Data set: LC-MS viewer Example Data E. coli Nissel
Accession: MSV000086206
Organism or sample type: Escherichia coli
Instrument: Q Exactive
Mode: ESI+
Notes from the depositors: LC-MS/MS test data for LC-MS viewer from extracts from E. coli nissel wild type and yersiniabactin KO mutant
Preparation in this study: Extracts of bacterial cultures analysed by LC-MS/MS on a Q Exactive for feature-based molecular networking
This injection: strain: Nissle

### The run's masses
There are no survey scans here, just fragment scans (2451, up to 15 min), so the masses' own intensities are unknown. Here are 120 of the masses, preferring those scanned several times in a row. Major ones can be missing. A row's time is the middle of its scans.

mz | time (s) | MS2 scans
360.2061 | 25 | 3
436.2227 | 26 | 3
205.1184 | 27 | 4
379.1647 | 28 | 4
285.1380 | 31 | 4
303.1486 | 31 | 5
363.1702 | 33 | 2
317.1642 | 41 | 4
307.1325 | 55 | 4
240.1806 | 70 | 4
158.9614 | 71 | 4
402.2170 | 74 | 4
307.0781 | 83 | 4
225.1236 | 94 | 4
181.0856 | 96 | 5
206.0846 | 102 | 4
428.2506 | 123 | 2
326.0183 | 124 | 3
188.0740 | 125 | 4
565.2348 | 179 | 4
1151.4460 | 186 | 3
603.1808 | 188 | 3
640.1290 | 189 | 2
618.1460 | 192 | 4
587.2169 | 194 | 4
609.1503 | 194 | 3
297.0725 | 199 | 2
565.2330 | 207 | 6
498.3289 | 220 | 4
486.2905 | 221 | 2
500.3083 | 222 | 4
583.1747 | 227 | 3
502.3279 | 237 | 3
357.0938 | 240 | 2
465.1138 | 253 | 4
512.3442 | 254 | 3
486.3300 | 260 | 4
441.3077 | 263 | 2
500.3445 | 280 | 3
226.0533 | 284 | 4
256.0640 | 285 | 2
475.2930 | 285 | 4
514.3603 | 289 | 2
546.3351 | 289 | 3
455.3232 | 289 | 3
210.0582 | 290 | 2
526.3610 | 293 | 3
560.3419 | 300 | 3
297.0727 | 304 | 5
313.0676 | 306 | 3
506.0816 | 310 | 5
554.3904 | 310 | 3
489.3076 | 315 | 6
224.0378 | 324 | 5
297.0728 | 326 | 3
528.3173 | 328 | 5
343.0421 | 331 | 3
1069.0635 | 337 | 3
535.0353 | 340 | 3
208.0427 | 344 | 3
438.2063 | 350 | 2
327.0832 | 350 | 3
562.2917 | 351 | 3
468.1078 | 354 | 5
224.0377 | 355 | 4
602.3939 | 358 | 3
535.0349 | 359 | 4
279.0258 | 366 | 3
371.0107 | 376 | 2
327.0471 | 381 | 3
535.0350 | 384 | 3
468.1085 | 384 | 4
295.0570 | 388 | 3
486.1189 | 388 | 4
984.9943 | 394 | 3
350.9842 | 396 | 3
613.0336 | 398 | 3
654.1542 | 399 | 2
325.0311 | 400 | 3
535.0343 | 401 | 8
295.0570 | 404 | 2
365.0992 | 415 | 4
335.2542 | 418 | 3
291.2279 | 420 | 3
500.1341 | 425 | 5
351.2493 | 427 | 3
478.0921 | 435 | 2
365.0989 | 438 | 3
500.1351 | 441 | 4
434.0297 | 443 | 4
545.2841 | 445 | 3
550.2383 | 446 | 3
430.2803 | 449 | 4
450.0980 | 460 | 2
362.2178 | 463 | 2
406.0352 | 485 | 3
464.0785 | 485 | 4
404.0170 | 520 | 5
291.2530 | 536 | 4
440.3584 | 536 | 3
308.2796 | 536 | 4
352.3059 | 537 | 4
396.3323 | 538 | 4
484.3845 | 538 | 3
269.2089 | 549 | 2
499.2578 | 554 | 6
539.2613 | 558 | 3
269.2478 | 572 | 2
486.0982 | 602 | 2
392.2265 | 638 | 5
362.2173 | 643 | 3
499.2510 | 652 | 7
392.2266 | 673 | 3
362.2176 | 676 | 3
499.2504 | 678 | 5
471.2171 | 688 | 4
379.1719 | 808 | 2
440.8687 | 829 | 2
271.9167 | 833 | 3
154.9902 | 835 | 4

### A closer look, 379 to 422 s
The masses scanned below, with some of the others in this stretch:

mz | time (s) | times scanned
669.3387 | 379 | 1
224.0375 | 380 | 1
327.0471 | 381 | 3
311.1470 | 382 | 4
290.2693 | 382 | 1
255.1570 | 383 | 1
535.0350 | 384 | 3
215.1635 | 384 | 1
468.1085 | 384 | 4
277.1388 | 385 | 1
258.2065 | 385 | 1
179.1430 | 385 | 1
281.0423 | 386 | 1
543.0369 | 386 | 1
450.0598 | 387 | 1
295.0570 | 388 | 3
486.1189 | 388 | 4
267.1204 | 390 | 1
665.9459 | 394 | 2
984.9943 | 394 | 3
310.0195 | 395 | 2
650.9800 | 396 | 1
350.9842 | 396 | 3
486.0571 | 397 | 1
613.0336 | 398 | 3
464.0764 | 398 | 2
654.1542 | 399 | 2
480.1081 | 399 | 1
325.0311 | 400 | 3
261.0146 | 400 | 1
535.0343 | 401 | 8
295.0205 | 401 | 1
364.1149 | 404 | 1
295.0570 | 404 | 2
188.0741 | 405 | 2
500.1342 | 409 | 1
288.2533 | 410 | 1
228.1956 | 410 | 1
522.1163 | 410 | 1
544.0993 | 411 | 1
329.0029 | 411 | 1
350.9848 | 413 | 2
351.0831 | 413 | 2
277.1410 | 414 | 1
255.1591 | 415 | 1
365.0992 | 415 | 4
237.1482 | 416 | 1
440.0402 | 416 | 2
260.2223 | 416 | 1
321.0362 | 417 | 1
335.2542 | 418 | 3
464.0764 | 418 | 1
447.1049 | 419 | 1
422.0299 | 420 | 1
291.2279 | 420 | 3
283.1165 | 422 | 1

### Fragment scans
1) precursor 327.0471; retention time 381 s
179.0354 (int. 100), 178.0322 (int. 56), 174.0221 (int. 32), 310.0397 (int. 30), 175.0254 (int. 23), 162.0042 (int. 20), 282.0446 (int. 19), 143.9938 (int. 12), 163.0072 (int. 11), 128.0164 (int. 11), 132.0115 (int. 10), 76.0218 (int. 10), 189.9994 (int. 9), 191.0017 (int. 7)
Best ion formula, uncertain: C13H15N2O4S2+. A better scan would help confirm this.

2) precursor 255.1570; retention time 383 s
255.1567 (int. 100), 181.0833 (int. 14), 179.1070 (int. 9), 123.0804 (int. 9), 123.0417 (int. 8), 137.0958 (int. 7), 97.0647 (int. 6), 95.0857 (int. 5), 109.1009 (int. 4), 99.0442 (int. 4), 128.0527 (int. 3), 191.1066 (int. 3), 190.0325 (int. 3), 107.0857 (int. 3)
C12H24NaO4+; most likely C12H24O4 as [M+Na]+. No structure assigned. Another ion of the same compound would help confirm this.
Peak formulas, by exact mass:
  95.0857: C7H11+
  97.0647: C6H9O+
  99.0442: C5H7O2+
  107.0857: C8H11+
  109.1009: C8H13+
  123.0417: C5H8NaO2+
  123.0804: C8H11O+
  137.0958: C9H13O+
  181.0833: C8H14NaO3+ loss of C4H10O
  255.1567: C12H24NaO4+ precursor

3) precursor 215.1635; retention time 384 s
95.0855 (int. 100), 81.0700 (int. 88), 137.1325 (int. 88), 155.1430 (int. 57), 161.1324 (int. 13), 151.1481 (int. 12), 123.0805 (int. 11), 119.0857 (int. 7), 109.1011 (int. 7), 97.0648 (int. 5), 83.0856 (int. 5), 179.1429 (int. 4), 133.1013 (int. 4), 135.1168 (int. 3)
C12H23O3+; most likely C12H22O3 as [M+H]+. No structure assigned.
Peak formulas, by exact mass:
  81.0700: C6H9+
  83.0856: C6H11+
  95.0855: C7H11+
  97.0648: C6H9O+
  109.1011: C8H13+
  119.0857: C9H11+
  137.1325: C10H17+ loss of C2H6O3
  151.1481: C11H19+ loss of CH2O2 + H2O
  155.1430: C10H19O+ loss of C2H4O2
  161.1324: C12H17+ loss of 3 H2O

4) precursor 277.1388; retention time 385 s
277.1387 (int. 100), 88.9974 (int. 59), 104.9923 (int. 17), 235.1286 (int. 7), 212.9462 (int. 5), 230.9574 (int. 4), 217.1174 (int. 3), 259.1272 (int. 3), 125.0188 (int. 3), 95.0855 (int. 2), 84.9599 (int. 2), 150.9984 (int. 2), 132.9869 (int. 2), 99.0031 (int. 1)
Appears at about the same time as scan 2, and the two masses fit one molecule, C12H24O4, as [M+Na]+ there and [M+2Na-H]+ here. From this scan alone: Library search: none. Formula candidates: C11H21N2O6+, score 0.87. Top candidate: [M+H]+ of C11H20N2O6. If C11H21N2O6+: fragments: 235.1286 C9H19N2O5+, 217.1174 C9H17N2O4+, 95.0855 C7H11+. Losses from the precursor: C2H2O to 235.1286.

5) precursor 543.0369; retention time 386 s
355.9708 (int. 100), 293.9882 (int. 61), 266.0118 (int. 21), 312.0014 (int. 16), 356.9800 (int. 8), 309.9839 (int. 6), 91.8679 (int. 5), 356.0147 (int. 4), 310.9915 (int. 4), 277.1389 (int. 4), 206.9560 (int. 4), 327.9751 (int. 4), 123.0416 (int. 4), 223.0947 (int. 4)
Likely inorganic or metal-containing ion.

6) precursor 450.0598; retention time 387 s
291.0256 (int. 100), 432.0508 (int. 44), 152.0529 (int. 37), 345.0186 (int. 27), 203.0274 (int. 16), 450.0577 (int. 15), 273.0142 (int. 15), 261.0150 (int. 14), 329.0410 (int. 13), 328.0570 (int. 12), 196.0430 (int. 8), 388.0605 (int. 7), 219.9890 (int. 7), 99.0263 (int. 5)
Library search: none. Formula candidates: C18H16N3O9S+, score 0.54. If C18H16N3O9S+: fragment formulas: 432.0508 C18H14N3O8S+, 388.0605 C17H14N3O6S+, 345.0186 C15H9N2O6S+, 329.0410 C15H9N2O7+, 328.0570 C15H10N3O6+, 291.0256 C12H7N2O7+, 203.0274 C10H7N2OS+, 196.0430 C9H10NO2S+, 152.0529 C8H10NS+, 99.0263 C5H7S+. Losses from the precursor: H2O to 432.0508.

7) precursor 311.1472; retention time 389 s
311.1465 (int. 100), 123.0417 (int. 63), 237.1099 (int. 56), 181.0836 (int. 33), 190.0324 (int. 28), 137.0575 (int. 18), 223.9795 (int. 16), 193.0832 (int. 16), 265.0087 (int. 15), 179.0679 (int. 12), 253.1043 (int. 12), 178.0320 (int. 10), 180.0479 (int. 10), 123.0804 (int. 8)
Best ion formula, uncertain: C14H24NaO6+.
Peak formulas, by exact mass:
  123.0417: C5H8NaO2+
  123.0804: C8H11O+
  137.0575: C6H10NaO2+
  179.0679: C8H12NaO3+
  181.0836: C8H14NaO3+
  193.0832: C9H14NaO3+
  237.1099: C11H18NaO4+ loss of C3H6O2
  253.1043: C11H18NaO5+ loss of C3H6O
  311.1465: C14H24NaO6+ precursor

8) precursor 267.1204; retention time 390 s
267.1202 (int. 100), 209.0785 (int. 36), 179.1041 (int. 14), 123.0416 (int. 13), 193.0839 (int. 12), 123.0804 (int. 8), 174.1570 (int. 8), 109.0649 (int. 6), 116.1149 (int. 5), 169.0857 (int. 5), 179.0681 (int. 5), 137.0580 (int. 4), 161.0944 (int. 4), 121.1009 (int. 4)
C12H20NaO5+; most likely C12H20O5 as [M+Na]+. No structure assigned.
Peak formulas, by exact mass:
  109.0649: C7H9O+
  121.1009: C9H13+
  123.0416: C5H8NaO2+
  123.0804: C8H11O+
  137.0580: C6H10NaO2+
  161.0944: C9H14NaO+
  169.0857: C9H13O3+ loss of C3H7NaO2
  179.0681: C8H12NaO3+ loss of C4H8O2
  179.1041: C9H16NaO2+ loss of C3H4O3
  193.0839: C9H14NaO3+ loss of C3H6O2
  209.0785: C9H14NaO4+ loss of C3H6O
  267.1202: C12H20NaO5+ precursor

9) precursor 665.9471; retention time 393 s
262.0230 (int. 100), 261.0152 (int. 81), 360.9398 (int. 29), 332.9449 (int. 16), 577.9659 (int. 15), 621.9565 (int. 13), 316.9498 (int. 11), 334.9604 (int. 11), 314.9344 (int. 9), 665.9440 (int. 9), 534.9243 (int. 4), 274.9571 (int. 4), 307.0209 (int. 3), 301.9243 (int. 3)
Likely inorganic or metal-containing ion.

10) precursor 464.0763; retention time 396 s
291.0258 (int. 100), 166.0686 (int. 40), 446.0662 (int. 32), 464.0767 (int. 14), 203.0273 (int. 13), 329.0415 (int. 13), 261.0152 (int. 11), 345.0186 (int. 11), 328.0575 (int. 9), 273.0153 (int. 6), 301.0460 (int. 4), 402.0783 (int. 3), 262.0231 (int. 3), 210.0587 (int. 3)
C20H22N3O4S3+; most likely C20H21N3O4S3 as [M+H]+. No structure assigned.
Peak formulas, by exact mass:
  166.0686: C9H12NS+
  203.0273: C10H7N2OS+
  261.0152: C12H9N2OS2+
  273.0153: C13H9N2OS2+
  291.0258: C13H11N2O2S2+
  328.0575: C16H14N3OS2+
  329.0415: C16H13N2O2S2+
  345.0186: C16H13N2OS3+
  446.0662: C20H20N3O3S3+ loss of H2O
  464.0767: C20H22N3O4S3+ precursor
Candidates for C20H21N3O4S3 [M+H]+, with the chance of each:
  CC(C1=NC(C)(C(=O)O)CS1)C(O)C1CSC(c2csc(-c3ccccc3O)n2)=N1 (in silico) 0.15
  not listed 0.85

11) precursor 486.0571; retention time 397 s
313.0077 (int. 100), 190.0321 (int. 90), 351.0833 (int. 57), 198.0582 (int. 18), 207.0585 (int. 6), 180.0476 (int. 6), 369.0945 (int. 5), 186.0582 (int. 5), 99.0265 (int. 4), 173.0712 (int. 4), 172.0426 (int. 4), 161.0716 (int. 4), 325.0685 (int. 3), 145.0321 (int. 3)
Appears at about the same time as scan 10, and together they fit one molecule, C20H21N3O4S3, as [M+H]+ there and [M+Na]+ here. So this ion is probably C20H21N3NaO4S3+.
Peak formulas, by exact mass:
  99.0265: C5H7S+
  172.0426: C7H10NO2S+
  180.0476: C9H10NOS+
  186.0582: C8H12NO2S+
  198.0582: C9H12NO2S+
  207.0585: C10H11N2OS+
  313.0077: C13H10N2NaO2S2+

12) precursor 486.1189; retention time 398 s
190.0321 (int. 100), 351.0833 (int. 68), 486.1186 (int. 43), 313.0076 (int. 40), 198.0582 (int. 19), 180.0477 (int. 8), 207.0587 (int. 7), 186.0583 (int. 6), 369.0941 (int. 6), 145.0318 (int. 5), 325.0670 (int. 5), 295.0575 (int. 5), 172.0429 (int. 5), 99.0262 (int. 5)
Best ion formula, uncertain: C20H28N3O5S3+.
Peak formulas, by exact mass:
  99.0262: C5H7S+
  145.0318: C6H9O2S+
  172.0429: C7H10NO2S+
  180.0477: C9H10NOS+
  186.0583: C8H12NO2S+
  190.0321: C10H8NOS+
  198.0582: C9H12NO2S+
  207.0587: C10H11N2OS+
  295.0575: C13H15N2O2S2+
  313.0076: C12H11NO5S2+•
  325.0670: C14H17N2O3S2+
  351.0833: C16H19N2O3S2+
  369.0941: C16H21N2O4S2+
  486.1186: C20H28N3O5S3+ precursor
Candidates for C20H27N3O5S3 [M+H]+, with the chance of each:
  CSCC(NC(=O)C(C)C(O)C1CSC(C2CSC(c3ccccc3O)=N2)N1)C(=O)O (in silico) 0.09
  CC(C(=O)NC(CCS)C(=O)O)C(O)C1CSC(C2CSC(c3ccccc3O)=N2)N1 (in silico) 0.08
  not listed 0.83

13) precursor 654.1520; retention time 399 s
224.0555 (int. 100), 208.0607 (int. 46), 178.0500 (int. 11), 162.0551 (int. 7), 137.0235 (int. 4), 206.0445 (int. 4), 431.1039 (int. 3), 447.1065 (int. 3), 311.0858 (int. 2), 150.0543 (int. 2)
C30H28N3O14+; most likely C30H27N3O14 as [M+H]+. No structure assigned.
Peak formulas, by exact mass:
  137.0235: C7H5O3+
  162.0551: C9H8NO2+
  178.0500: C9H8NO3+
  208.0607: C10H10NO4+
  224.0555: C10H10NO5+

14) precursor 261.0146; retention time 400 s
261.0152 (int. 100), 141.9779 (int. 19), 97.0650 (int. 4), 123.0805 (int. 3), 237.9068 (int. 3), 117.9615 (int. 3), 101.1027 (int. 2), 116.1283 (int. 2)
Best ion formula, uncertain: C12H9N2OS2+. May be an in-source fragment.
Peak formulas, by exact mass:
  141.9779: C5H4NS2+
  261.0152: C12H9N2OS2+ precursor

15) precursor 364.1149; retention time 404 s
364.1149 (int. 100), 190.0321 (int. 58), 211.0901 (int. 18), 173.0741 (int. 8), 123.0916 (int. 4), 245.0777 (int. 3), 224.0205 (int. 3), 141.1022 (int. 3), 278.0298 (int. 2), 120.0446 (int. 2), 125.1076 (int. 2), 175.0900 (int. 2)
C17H22N3O2S2+; most likely C17H21N3O2S2 as [M+H]+. No structure assigned.
Peak formulas, by exact mass:
  123.0916: C7H11N2+
  141.1022: C7H13N2O+
  173.0741: C7H13N2OS+
  190.0321: C10H8NOS+
  211.0901: C10H15N2OS+
  224.0205: C10H10NOS2+
  245.0777: C10H17N2OS2+
  278.0298: C13H12NO2S2+ loss of C4H10N2
  364.1149: C17H22N3O2S2+ precursor

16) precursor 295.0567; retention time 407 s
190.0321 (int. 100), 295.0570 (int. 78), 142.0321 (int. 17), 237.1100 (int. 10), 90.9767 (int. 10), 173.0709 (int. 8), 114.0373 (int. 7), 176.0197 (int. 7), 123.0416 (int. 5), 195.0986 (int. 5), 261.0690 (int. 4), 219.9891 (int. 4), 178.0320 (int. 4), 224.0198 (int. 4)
C13H15N2O2S2+; most likely C13H14N2O2S2 as [M+H]+. No structure assigned. A better scan would help confirm this.
Peak formulas, by exact mass:
  114.0373: C5H8NS+
  142.0321: C6H8NOS+
  173.0709: C10H9N2O+
  176.0197: C6H10NOS2+
  178.0320: C9H8NOS+
  190.0321: C10H8NOS+
  219.9891: C10H6NOS2+ loss of C3H9NO
  261.0690: C13H13N2O2S+ loss of H2S
  295.0570: C13H15N2O2S2+ precursor

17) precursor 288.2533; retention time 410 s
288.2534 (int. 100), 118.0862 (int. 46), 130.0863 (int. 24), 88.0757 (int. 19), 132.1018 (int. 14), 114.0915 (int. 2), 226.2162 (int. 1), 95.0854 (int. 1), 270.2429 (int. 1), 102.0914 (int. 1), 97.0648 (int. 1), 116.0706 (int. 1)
Ion formula C16H34NO3+; adduct and structure open.
Peak formulas, by exact mass:
  88.0757: C4H10NO+
  118.0862: C5H12NO2+
  130.0863: C6H12NO2+
  132.1018: C6H14NO2+
  288.2534: C16H34NO3+ precursor

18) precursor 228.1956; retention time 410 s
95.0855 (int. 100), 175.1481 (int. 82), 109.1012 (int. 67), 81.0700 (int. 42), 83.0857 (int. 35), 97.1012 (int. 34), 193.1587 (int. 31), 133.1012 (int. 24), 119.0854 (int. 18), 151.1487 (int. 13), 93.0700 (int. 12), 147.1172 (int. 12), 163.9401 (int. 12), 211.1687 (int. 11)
Ion formula C13H26NO2+; adduct and structure open. Class: Fatty Acyls.
Peak formulas, by exact mass:
  81.0700: C6H9+
  83.0857: C6H11+
  93.0700: C7H9+
  95.0855: C7H11+
  97.1012: C7H13+
  109.1012: C8H13+
  119.0854: C9H11+
  133.1012: C10H13+
  147.1172: C11H15+
  151.1487: C11H19+ loss of C2H7NO2
  175.1481: C13H19+ loss of 2 H2O + NH3
  193.1587: C13H21O+ loss of H2O + NH3
  211.1687: C13H23O2+ loss of NH3

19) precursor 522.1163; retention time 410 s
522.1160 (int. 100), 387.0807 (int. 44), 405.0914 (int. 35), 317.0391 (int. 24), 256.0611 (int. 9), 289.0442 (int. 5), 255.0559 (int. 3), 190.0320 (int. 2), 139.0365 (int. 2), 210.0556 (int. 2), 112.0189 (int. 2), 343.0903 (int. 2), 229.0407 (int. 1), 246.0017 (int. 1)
C21H29N3NaO5S3+; most likely C21H29N3O5S3 as [M+Na]+. No structure assigned. Class: Carboxylic acids and derivatives.
Peak formulas, by exact mass:
  190.0320: C10H8NOS+
  289.0442: C12H14N2NaOS2+
  317.0391: C13H14N2NaO2S2+
  387.0807: C17H20N2NaO3S2+
  405.0914: C17H22N2NaO4S2+
  522.1160: C21H29N3NaO5S3+ precursor

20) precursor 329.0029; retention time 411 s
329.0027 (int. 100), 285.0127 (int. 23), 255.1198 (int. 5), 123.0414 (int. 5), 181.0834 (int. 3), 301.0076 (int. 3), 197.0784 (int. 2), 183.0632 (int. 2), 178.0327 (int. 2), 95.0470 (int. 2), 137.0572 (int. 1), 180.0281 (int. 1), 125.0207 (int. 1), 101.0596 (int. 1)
C13H10N2NaO3S2+; most likely C13H10N2O3S2 as [M+Na]+. No structure assigned. Another ion of the same compound would help confirm this.
Peak formulas, by exact mass:
  178.0327: C9H8NOS+
  285.0127: C12H10N2NaOS2+ loss of CO2
  301.0076: C12H10N2NaO2S2+ loss of CO
  329.0027: C13H10N2NaO3S2+ precursor

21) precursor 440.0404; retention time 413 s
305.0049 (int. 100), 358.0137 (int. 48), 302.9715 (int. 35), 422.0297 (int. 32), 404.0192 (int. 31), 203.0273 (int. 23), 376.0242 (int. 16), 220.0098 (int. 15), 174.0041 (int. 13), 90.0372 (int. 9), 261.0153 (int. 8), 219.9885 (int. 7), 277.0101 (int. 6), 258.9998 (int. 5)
Best ion formula, uncertain: C17H18N3O5S3+.
Peak formulas, by exact mass:
  90.0372: C3H8NS+
  174.0041: C6H8NOS2+
  203.0273: C10H7N2OS+
  219.9885: C10H6NOS2+
  220.0098: C7H10NO3S2+
  258.9998: C12H7N2OS2+
  261.0153: C12H9N2OS2+
  277.0101: C12H9N2O2S2+
  302.9715: C13H7N2OS3+
  305.0049: C13H9N2O3S2+
  358.0137: C16H12N3OS3+
  376.0242: C16H14N3O2S3+ loss of CH2O2 + H2O
  404.0192: C17H14N3O3S3+ loss of 2 H2O
  422.0297: C17H16N3O4S3+ loss of H2O

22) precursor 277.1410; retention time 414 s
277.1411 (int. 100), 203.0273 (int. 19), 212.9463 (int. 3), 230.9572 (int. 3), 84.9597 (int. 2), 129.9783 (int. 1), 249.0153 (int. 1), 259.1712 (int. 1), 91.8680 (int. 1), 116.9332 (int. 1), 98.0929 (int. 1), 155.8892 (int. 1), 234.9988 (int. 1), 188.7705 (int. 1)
Ion formula C14H22NaO4+; adduct and structure open. Another ion of the same compound would help confirm this.

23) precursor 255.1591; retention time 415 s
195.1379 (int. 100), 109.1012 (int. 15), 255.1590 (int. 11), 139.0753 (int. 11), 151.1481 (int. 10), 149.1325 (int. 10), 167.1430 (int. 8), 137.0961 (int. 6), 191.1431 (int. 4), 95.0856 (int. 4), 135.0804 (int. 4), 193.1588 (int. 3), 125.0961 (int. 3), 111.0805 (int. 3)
Ion formula C14H23O4+; adduct and structure open.
Peak formulas, by exact mass:
  95.0856: C7H11+
  109.1012: C8H13+
  137.0961: C9H13O+
  139.0753: C8H11O2+
  149.1325: C11H17+
  151.1481: C11H19+
  167.1430: C11H19O+ loss of C3H4O3
  191.1431: C13H19O+ loss of CH2O2 + H2O
  195.1379: C12H19O2+ loss of C2H4O2
  255.1590: C14H23O4+ precursor

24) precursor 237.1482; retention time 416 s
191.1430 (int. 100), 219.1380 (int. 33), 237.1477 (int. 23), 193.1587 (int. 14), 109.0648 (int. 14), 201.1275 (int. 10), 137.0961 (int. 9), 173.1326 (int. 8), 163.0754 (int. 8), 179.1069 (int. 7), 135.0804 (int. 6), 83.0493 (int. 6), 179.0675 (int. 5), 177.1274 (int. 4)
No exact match. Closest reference: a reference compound, CC(C(=O)O)=C1CCC2(C)CCC(O)C(C)C2C1=O ([M+H]+ 267.1591), shifted by -30.0106 (-CH2O). (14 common, 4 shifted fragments) So [M+H]+ of C14H20O3. The link is tentative.
Peak formulas, by exact mass:
  83.0493: C5H7O+
  109.0648: C7H9O+
  137.0961: C9H13O+
  173.1326: C13H17+ loss of CH2O2 + H2O
  177.1274: C12H17O+ loss of C2H4O2
  191.1430: C13H19O+ loss of CH2O2
  193.1587: C13H21O+ loss of CO2
  201.1275: C14H17O+ loss of 2 H2O
  219.1380: C14H19O2+ loss of H2O
  237.1477: C14H21O3+ precursor

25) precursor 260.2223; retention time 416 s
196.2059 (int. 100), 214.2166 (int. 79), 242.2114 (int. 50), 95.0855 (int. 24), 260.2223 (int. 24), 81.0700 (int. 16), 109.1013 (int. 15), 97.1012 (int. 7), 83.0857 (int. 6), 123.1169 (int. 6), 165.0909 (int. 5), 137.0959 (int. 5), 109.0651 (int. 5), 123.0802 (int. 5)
Ion formula C14H30NO3+; adduct and structure open.
Peak formulas, by exact mass:
  81.0700: C6H9+
  83.0857: C6H11+
  95.0855: C7H11+
  97.1012: C7H13+
  109.0651: C7H9O+
  109.1013: C8H13+
  123.0802: C8H11O+
  123.1169: C9H15+
  137.0959: C9H13O+
  196.2059: C13H26N+ loss of CH2O2 + H2O
  214.2166: C13H28NO+ loss of CH2O2
  242.2114: C14H28NO2+ loss of H2O
  260.2223: C14H30NO3+ precursor

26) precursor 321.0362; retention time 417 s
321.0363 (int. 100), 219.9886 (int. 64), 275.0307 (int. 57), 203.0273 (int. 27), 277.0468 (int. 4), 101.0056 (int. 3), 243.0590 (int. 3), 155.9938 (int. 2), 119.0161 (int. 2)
C14H13N2O3S2+; most likely C14H12N2O3S2 as [M+H]+. No structure assigned.
Peak formulas, by exact mass:
  101.0056: C4H5OS+
  203.0273: C10H7N2OS+
  219.9886: C10H6NOS2+
  243.0590: C13H11N2OS+ loss of CH2O2S
  275.0307: C13H11N2OS2+ loss of CH2O2
  277.0468: C13H13N2OS2+ loss of CO2
  321.0363: C14H13N2O3S2+ precursor
Candidates for C14H12N2O3S2 [M+H]+, with the chance of each:
  CC1(C(=O)O)CSC(c2csc(-c3ccccc3O)n2)=N1 (in silico) 0.15
  not listed 0.85

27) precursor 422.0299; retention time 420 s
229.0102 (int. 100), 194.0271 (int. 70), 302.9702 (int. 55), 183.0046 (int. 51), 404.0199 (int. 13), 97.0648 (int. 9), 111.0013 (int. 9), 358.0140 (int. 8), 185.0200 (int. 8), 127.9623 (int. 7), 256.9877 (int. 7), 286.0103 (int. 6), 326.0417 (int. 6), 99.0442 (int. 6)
C17H16N3O4S3+; most likely C17H15N3O4S3 as [M+H]+. No structure assigned.
Peak formulas, by exact mass:
  97.0648: C6H9O+
  99.0442: C5H7O2+
  111.0013: C4H3N2S+
  127.9623: C4H2NS2+
  183.0046: C7H7N2S2+
  185.0200: C7H9N2S2+
  194.0271: C9H8NO2S+
  256.9877: C9H9N2OS3+
  286.0103: C13H8N3OS2+
  302.9702: C13H7N2OS3+
  326.0417: C16H12N3OS2+ loss of CH4O3S
  358.0140: C16H12N3OS3+ loss of CH2O2 + H2O
  404.0199: C17H14N3O3S3+ loss of H2O

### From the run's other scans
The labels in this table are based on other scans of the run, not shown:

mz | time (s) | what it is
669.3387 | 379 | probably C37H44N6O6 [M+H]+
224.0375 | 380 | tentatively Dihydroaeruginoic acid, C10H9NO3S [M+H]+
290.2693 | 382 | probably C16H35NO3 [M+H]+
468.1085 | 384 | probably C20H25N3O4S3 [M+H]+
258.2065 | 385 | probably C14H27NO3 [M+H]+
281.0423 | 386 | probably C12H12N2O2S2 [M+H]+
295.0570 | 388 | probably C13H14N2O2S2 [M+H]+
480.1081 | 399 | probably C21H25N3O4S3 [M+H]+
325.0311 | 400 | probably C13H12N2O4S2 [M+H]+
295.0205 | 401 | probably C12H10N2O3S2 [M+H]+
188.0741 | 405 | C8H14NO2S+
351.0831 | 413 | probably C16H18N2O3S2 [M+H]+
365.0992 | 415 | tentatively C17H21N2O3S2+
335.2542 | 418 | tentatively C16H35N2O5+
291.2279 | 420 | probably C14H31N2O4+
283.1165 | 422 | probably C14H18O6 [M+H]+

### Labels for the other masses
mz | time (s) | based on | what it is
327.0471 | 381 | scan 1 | tentatively C13H15N2O4S2+
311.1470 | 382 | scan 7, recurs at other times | tentatively C14H24NaO6+ (perhaps background, or a peak's tail)
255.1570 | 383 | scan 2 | probably C12H24O4 [M+Na]+
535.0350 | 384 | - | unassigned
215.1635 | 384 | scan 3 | probably C12H22O3 [M+H]+
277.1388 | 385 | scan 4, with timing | probably [M+2Na-H]+ of the molecule that gives 255.1570 (C12H24O4)
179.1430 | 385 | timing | probably [M+H-2H2O]+ of the molecule that gives 215.1635 (C12H22O3)
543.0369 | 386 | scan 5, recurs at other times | probably an inorganic or metal-containing ion (perhaps background, or a peak's tail)
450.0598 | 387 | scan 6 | unassigned
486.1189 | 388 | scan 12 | tentatively C20H28N3O5S3+
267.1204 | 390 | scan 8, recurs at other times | probably C12H20O5 [M+Na]+ (perhaps background, or a peak's tail)
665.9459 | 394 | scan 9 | probably an inorganic or metal-containing ion
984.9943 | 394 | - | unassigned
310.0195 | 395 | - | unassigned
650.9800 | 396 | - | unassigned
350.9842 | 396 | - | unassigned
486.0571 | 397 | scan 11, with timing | probably [M+Na]+ of the molecule that gives 464.0764 (C20H21N3O4S3)
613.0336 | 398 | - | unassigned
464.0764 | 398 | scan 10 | probably C20H21N3O4S3 [M+H]+
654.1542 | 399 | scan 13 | probably C30H27N3O14 [M+H]+
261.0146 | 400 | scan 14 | tentatively C12H9N2OS2+
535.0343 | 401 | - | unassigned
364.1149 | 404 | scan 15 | probably C17H21N3O2S2 [M+H]+
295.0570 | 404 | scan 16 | probably C13H14N2O2S2 [M+H]+
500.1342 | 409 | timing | probably [M+H]+ of the molecule that gives 522.1163 (C21H29N3O5S3)
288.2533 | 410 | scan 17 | C16H34NO3+
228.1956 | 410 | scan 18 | C13H26NO2+
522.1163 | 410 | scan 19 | probably C21H29N3O5S3 [M+Na]+
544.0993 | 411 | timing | probably [M+2Na-H]+ of the molecule that gives 522.1163 (C21H29N3O5S3)
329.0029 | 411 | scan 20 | probably C13H10N2O3S2 [M+Na]+
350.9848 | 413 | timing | probably [M+2Na-H]+ of the molecule that gives 329.0029 (C13H10N2O3S2)
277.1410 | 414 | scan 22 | probably C14H22NaO4+
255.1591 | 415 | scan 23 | C14H23O4+
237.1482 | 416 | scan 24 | probably C14H20O3 [M+H]+
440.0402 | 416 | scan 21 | tentatively C17H18N3O5S3+
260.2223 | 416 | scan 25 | C14H30NO3+
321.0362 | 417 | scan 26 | probably C14H12N2O3S2 [M+H]+
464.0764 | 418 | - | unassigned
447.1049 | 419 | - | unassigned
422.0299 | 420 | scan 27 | probably C17H15N3O4S3 [M+H]+

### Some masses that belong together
- At 383 s, 2 masses probably come from one molecule, C12H24O4: 255.1570 [M+Na]+ and 277.1388 [M+2Na-H]+.
- At 384 s, 2 masses probably come from one molecule, C12H22O3: 215.1635 [M+H]+ and 179.1430 [M+H-2H2O]+.
- At 398 s, 2 masses probably come from one molecule, C20H21N3O4S3: 464.0764 [M+H]+ and 486.0571 [M+Na]+.
- At 410 s, 3 masses probably come from one molecule, C21H29N3O5S3: 522.1163 [M+Na]+, 500.1342 [M+H]+ and 544.0993 [M+2Na-H]+.
- At 411 s, 2 masses probably come from one molecule, C13H10N2O3S2: 329.0029 [M+Na]+ and 350.9848 [M+2Na-H]+.